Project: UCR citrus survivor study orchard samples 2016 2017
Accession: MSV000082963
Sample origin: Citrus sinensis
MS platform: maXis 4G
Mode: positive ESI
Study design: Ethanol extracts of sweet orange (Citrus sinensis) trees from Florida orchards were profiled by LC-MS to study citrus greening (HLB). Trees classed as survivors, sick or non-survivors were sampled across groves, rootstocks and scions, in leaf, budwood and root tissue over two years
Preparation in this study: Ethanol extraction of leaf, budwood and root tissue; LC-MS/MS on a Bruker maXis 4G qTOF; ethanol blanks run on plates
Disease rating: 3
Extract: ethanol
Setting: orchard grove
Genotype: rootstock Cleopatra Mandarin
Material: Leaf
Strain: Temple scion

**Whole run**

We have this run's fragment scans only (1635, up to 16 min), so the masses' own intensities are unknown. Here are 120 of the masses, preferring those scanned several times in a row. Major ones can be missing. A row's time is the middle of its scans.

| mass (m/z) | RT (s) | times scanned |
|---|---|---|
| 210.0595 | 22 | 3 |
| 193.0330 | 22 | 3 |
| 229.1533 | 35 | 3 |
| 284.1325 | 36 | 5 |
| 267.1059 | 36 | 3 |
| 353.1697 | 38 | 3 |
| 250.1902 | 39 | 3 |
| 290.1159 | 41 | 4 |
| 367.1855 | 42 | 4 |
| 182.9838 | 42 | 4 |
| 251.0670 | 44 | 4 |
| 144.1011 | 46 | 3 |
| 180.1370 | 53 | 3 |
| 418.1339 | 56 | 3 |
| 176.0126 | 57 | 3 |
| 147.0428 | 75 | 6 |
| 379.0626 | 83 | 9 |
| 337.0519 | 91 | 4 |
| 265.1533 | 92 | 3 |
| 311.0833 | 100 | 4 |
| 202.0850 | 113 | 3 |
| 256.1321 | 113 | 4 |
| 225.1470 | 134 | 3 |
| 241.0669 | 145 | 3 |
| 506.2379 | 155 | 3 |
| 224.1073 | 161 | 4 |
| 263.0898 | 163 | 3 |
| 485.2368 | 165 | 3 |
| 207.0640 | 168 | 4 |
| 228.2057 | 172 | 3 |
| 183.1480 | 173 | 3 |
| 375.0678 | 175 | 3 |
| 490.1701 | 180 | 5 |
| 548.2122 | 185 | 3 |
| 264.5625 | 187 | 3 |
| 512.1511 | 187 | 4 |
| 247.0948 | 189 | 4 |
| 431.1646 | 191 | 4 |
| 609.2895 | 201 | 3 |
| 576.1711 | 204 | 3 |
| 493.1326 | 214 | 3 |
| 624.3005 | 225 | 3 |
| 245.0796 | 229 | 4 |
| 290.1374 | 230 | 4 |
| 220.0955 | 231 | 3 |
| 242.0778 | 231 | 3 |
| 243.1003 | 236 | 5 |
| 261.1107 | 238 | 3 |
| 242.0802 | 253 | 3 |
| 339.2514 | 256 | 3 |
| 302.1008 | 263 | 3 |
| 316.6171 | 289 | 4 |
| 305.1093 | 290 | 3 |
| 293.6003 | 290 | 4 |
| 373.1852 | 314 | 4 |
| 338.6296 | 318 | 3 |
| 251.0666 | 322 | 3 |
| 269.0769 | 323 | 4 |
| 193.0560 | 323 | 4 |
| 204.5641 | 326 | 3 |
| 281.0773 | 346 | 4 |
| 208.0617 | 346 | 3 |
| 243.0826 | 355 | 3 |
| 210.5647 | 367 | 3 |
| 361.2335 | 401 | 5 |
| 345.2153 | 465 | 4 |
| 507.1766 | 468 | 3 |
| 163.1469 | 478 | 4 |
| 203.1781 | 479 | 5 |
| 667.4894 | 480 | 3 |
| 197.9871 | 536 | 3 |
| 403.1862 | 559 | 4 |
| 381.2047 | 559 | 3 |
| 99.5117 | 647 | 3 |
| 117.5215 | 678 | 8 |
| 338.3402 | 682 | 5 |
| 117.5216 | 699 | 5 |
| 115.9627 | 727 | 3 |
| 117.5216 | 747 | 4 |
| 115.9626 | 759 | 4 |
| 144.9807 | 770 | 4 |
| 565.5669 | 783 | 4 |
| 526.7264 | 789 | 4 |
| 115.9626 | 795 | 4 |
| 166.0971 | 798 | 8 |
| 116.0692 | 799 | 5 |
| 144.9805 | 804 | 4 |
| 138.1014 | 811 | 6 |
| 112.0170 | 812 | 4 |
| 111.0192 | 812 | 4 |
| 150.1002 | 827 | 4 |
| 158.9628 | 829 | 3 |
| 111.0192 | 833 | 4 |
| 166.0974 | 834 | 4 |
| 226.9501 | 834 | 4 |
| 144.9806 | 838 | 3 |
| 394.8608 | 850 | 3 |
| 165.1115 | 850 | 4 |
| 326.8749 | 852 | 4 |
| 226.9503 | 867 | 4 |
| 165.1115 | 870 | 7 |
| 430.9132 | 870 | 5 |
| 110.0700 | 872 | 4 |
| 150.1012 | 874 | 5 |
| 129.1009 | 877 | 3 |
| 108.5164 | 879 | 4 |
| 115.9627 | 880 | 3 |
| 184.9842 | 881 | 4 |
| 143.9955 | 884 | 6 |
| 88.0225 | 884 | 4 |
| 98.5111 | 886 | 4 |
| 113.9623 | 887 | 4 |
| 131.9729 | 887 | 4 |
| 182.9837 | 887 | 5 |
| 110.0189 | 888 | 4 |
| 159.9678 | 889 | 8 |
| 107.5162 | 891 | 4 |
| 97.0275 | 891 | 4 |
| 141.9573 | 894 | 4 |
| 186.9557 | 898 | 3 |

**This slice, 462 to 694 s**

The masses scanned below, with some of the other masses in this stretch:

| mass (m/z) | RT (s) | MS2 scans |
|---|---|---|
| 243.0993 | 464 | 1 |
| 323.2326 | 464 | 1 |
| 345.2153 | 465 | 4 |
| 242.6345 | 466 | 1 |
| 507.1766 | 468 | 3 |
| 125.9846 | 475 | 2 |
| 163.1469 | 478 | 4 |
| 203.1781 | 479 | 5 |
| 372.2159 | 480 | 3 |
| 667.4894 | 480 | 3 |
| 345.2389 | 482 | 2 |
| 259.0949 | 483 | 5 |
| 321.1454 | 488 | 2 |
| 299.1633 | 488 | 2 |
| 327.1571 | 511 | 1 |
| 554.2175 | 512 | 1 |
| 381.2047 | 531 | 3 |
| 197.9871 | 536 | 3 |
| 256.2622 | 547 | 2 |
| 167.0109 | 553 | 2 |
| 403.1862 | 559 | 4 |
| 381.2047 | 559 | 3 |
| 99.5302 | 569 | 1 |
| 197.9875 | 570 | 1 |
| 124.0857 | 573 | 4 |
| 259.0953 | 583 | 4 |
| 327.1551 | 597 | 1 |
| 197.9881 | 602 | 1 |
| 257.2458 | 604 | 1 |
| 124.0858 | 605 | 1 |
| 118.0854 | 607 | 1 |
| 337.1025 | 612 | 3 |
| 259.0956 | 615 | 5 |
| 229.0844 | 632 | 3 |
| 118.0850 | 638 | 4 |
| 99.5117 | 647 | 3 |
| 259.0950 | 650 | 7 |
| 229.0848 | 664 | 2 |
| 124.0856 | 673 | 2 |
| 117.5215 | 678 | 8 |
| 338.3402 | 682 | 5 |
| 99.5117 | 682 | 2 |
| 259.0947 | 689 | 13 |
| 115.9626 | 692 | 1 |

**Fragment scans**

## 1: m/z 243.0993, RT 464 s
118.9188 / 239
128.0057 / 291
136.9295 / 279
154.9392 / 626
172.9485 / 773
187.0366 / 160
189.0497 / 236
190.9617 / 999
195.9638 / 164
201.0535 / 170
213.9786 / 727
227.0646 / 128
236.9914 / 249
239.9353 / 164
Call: Tentative composition C15H15O3+. A better scan would help confirm this. Some main peaks are unassigned, so the spectrum may be mixed.

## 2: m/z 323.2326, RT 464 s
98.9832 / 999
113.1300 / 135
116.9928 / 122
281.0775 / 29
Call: Tentatively Bis(2-ethylhexyl) phosphate, CCCCC(CC)COP(=O)(O)OCC(CC)CCCC (C16H35O4P, [M+H]+). Estimated probability 0.62. Likely class: Organic phosphoric acids and derivatives.
Fragment ions:
- m/z 98.9832 H4O4P+
Chance of each structure for C16H35O4P [M+H]+:
- Bis(2-ethylhexyl) phosphate, CCCCC(CC)COP(=O)(O)OCC(CC)CCCC, p=62%
- something else, p=38%

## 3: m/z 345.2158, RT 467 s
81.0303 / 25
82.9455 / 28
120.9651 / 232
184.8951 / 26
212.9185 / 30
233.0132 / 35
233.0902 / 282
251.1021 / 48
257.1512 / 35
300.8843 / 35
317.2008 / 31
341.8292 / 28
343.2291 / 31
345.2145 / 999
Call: Comes out with scan 2, and together they fit one molecule, C16H35O4P, as [M+H]+ there and [M+Na]+ here. Tentatively Bis(2-ethylhexyl) phosphate, CCCCC(CC)COP(=O)(O)OCC(CC)CCCC (C16H35O4P, [M+Na]+).

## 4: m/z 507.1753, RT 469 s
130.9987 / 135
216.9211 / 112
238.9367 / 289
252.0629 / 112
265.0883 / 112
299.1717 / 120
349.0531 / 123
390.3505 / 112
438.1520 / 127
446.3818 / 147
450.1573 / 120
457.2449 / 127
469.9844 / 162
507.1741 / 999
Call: Tentative composition C30H28NaO6+. A better scan would help confirm this.

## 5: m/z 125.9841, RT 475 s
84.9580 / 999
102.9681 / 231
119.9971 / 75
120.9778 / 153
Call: Probably not a sample metabolite as such: calcium adduct ion, CaC3H4NO2+. Estimated probability 0.89.

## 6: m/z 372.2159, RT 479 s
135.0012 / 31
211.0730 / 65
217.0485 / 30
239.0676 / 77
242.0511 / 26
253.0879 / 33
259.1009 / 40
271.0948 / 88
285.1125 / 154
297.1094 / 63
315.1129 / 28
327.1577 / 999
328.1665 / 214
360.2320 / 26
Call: Tentative composition C22H30NO4+. Estimated probability 0.75.
Fragment ions:
- m/z 211.0730 C14H11O2+
- m/z 271.0948 C16H15O4+
- m/z 285.1125 C17H17O4+ (C5H13N lost)
- m/z 327.1577 C20H23O4+ (C2H7N lost)

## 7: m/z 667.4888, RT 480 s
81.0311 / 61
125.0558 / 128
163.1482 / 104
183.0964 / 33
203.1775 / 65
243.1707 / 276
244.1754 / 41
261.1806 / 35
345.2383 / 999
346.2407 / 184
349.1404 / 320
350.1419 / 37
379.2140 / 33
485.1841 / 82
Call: Tentative composition C40H68NaO6+. Estimated probability 0.57.
Fragment ions:
- m/z 81.0311 C3H6NaO+
- m/z 125.0558 C5H10NaO2+
- m/z 163.1482 C12H19+
- m/z 203.1775 C15H23+

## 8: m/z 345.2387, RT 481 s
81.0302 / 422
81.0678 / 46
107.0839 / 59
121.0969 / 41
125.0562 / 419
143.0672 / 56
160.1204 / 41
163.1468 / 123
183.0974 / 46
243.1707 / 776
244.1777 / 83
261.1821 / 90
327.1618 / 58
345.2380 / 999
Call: C20H34NaO3+; most likely C20H34O3 as [M+Na]+. No structure assigned. Estimated probability 0.83.
Fragment ions:
- m/z 81.0302 C3H6NaO+
- m/z 107.0839 C8H11+
- m/z 125.0562 C5H10NaO2+
- m/z 143.0672 C5H12NaO3+
- m/z 163.1468 C12H19+
- m/z 183.0974 C8H16NaO3+
- m/z 345.2380 precursor
Chance of each structure for C20H34O3 [M+Na]+:
- CC(C)CC(=O)OC1CC2(C)OC(C)(C)C1CC1C(C)CCC12, p=11%
- CC1=CCC2(C)CCC(O)(C(C)C)C2C(OC(=O)CC(C)C)C1, p=5%
- CCC(C)C(=O)OC(C)(C)C12CC3CC(C1)C(C(C)(C)O)(C3)C2, p=4%
- something else, p=80%

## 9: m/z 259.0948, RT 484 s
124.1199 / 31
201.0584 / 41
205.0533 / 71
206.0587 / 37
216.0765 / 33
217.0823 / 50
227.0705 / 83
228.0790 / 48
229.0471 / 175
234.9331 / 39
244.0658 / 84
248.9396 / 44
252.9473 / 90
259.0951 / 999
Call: Composition C15H15O4+; not identified further. A better scan would help confirm this.

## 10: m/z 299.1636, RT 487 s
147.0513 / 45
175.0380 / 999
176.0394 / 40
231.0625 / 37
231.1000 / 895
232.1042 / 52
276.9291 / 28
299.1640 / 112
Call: Composition C19H23O3+; not identified further. A better scan would help confirm this. Estimated probability 0.97.
Fragment ions:
- m/z 175.0380 C10H7O3+
- m/z 231.1000 C14H15O3+ (C5H8 lost)
- m/z 299.1640 precursor
Chance of each structure for C19H22O3 [M+H]+:
- 8-(3',3'-dimethylallyl)-7-(3',3'-dimethylallyloxy)coumarin, CC(C)=CCOc1ccc2ccc(=O)oc2c1CC=C(C)C, p=29%
- 7-(3-methylbut-2-enoxy)-6-(3-methylbut-2-enyl)chromen-2-one, CC(C)=CCOc1cc2oc(=O)ccc2cc1CC=C(C)C, p=3%
- something else, p=68%

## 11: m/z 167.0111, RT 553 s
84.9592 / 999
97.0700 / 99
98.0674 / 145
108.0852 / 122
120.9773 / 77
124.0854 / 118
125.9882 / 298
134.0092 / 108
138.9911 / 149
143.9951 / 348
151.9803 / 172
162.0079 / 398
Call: Likely inorganic or metal-containing ion. Estimated probability 0.80.

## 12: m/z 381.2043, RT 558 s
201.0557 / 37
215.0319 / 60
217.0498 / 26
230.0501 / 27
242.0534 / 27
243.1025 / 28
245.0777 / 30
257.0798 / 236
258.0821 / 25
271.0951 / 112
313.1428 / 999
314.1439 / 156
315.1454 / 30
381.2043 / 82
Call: C24H29O4+; most likely C24H28O4 as [M+H]+. No structure assigned. Estimated probability 0.86. Likely class: Coumarins and derivatives.
Fragment ions:
- m/z 215.0319 C12H7O4+
- m/z 257.0798 C15H13O4+
- m/z 271.0951 C16H15O4+
- m/z 313.1428 C19H21O4+ (C5H8 lost)
- m/z 381.2043 precursor
Chance of each structure for C24H28O4 [M+H]+:
- Ponfolin, C=CC(C)(C)Oc1c2c(c(C(C)(C)C=C)c3oc(=O)ccc13)OC(C)(C)C=C2, p=48%
- Clausarin, C=CC(C)(C)c1cc2c(O)c3c(c(C(C)(C)C=C)c2oc1=O)OC(C)(C)C=C3, p=6%
- something else, p=46%

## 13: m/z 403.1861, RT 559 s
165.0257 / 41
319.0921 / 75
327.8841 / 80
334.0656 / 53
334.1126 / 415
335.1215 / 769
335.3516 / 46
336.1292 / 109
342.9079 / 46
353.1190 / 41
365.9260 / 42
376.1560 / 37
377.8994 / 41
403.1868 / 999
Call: Elutes with scan 12, and the two masses fit one molecule, C24H28O4, as [M+H]+ there and [M+Na]+ here. The ion is then C24H28NaO4+.
Fragment ions:
- m/z 319.0921 C18H16NaO4+ (C6H12 lost)
- m/z 335.1215 C19H20NaO4+ (C5H8 lost)
- m/z 403.1868 precursor

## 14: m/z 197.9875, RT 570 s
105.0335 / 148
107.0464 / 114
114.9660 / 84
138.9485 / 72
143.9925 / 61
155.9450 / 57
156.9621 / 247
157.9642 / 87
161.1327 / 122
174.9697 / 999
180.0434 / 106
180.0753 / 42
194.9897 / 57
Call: Likely inorganic or metal-containing ion. A better scan would help confirm this. Estimated probability 0.74.

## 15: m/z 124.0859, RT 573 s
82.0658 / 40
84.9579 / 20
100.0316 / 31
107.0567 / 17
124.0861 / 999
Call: Tentative composition C6H10N3+.

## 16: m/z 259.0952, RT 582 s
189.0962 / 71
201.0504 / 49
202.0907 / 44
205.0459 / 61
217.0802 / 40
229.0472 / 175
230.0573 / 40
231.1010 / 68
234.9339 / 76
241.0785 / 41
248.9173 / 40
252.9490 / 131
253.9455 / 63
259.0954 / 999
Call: Tentative composition C15H15O4+.

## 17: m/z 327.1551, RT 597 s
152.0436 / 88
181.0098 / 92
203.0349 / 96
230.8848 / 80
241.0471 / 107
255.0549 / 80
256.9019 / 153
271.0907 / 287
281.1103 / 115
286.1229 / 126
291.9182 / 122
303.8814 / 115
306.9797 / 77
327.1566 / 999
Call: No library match. No formula scored well. Losses from the precursor: C2H6O to 281.1103, C4H8 to 271.0907.

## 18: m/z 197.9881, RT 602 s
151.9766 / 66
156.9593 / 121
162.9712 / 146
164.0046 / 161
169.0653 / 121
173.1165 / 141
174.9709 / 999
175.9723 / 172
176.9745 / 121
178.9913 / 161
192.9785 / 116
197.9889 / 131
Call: Likely inorganic or metal-containing ion. Estimated probability 0.80.

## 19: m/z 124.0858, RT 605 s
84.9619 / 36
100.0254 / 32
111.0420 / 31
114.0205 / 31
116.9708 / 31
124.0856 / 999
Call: Tentative composition C6H10N3+. A better scan would help confirm this.

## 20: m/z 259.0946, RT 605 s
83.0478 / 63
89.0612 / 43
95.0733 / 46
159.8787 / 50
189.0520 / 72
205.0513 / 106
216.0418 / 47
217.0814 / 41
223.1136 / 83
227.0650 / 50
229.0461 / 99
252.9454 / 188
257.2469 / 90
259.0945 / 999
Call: Composition C15H15O4+; not identified further. A better scan would help confirm this.

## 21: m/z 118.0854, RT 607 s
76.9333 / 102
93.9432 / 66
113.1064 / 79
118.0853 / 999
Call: Tentative composition C5H12NO2+.

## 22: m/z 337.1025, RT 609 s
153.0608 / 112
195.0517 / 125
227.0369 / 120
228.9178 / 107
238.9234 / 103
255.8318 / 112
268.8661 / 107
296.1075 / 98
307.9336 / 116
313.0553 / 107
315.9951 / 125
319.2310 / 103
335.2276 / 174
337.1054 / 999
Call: Tentative composition C18H18NaO5+. A better scan would help confirm this. Some main peaks are unassigned, so the spectrum may be mixed.

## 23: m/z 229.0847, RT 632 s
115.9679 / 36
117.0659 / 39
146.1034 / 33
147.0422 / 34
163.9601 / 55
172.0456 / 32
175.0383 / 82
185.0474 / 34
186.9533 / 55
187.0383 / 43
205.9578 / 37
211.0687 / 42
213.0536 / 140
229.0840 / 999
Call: Tentative composition C14H13O3+.

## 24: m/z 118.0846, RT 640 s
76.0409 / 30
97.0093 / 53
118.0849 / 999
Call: Likely inorganic or metal-containing ion. A better scan would help confirm this. Estimated probability 0.66.

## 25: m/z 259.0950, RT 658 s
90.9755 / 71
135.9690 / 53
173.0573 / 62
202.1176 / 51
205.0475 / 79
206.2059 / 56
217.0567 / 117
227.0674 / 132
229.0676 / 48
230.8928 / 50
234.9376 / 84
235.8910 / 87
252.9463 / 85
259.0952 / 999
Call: Composition C15H15O4+; not identified further. A better scan would help confirm this.

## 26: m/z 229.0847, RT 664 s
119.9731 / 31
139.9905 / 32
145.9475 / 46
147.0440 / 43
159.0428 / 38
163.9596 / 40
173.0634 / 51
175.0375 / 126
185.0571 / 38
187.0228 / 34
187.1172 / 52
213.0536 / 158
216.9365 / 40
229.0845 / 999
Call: Tentative composition C14H13O3+.

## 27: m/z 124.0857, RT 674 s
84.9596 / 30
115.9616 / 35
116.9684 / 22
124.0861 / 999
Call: Composition C6H10N3+; not identified further. A better scan would help confirm this.

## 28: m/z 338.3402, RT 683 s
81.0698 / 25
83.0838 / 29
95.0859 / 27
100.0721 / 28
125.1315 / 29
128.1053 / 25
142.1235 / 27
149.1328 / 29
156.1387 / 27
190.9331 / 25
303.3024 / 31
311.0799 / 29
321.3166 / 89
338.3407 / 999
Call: Tentative composition C22H44NO+.

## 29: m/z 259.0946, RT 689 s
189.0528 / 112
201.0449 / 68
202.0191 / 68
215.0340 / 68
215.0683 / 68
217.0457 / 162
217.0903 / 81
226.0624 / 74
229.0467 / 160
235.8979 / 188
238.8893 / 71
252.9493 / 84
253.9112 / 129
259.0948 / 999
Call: Composition C15H15O4+; not identified further. A better scan would help confirm this.

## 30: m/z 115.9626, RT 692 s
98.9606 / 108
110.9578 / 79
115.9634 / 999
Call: Likely inorganic or metal-containing ion. A better scan would help confirm this. Estimated probability 0.78.

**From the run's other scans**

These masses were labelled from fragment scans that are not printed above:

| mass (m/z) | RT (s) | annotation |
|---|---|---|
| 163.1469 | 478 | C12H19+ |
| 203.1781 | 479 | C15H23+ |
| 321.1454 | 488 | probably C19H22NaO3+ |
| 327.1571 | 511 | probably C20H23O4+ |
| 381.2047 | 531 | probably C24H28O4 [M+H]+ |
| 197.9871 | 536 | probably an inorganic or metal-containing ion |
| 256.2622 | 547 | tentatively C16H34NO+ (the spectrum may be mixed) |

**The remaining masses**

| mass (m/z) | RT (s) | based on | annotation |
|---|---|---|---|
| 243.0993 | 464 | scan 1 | tentatively C15H15O3+ (the spectrum may be mixed) |
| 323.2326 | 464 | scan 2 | tentatively Bis(2-ethylhexyl) phosphate, C16H35O4P [M+H]+, usually a lab contaminant |
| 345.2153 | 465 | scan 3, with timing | probably [M+Na]+ of the molecule that gives 323.2326 (tentatively Bis(2-ethylhexyl) phosphate), usually a lab contaminant |
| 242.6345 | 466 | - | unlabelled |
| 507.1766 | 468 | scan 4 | tentatively C30H28NaO6+ |
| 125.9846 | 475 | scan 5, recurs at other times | probably a calcium adduct ion (perhaps background, or a peak's tail) |
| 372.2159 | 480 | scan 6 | tentatively C22H30NO4+ |
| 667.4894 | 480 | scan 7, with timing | probably [2M+Na]+ of the molecule that gives 345.2389 (C20H34O3) |
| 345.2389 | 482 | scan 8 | probably C20H34O3 [M+Na]+ |
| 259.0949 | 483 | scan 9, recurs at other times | probably C15H15O4+ (perhaps background, or a peak's tail) |
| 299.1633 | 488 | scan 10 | probably C19H23O3+ |
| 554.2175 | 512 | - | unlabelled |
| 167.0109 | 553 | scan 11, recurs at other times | probably an inorganic or metal-containing ion (perhaps background, or a peak's tail) |
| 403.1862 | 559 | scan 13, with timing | probably [M+Na]+ of the molecule that gives 381.2047 (C24H28O4) |
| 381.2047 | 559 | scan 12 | probably C24H28O4 [M+H]+ |
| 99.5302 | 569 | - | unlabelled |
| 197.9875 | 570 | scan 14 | probably an inorganic or metal-containing ion |
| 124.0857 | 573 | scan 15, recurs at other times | tentatively C6H10N3+ (perhaps background, or a peak's tail) |
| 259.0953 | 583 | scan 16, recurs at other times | tentatively C15H15O4+ (perhaps background, or a peak's tail) |
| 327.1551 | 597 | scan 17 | unlabelled |
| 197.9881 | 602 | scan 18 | probably an inorganic or metal-containing ion |
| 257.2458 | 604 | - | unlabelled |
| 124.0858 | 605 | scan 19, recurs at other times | tentatively C6H10N3+ (perhaps background, or a peak's tail) |
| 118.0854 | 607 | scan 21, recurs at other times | tentatively C5H12NO2+ (perhaps background, or a peak's tail) |
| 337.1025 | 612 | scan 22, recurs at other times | tentatively C18H18NaO5+ (the spectrum may be mixed) (perhaps background, or a peak's tail) |
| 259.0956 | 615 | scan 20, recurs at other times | probably C15H15O4+ (perhaps background, or a peak's tail) |
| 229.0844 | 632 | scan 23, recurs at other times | tentatively C14H13O3+ (perhaps background, or a peak's tail) |
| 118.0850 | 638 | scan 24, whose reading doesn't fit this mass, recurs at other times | unlabelled (perhaps background, or a peak's tail) |
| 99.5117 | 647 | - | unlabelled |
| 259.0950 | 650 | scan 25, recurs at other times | probably C15H15O4+ (perhaps background, or a peak's tail) |
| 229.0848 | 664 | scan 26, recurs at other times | tentatively C14H13O3+ (perhaps background, or a peak's tail) |
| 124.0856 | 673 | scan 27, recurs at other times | probably C6H10N3+ (perhaps background, or a peak's tail) |
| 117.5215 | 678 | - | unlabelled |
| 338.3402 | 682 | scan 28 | tentatively C22H44NO+ |
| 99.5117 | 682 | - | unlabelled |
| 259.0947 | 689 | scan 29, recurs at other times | probably C15H15O4+ (perhaps background, or a peak's tail) |
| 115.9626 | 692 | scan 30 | probably an inorganic or metal-containing ion |

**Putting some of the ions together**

- At 464 s, 2 masses probably come from one molecule, tentatively Bis(2-ethylhexyl) phosphate (C16H35O4P), usually a lab contaminant: 323.2326 [M+H]+ and 345.2153 [M+Na]+.
- At 482 s, 2 masses probably come from one molecule, C20H34O3: 345.2389 [M+Na]+ and 667.4894 [2M+Na]+.
- At 559 s, 2 masses probably come from one molecule, C24H28O4: 381.2047 [M+H]+ and 403.1862 [M+Na]+.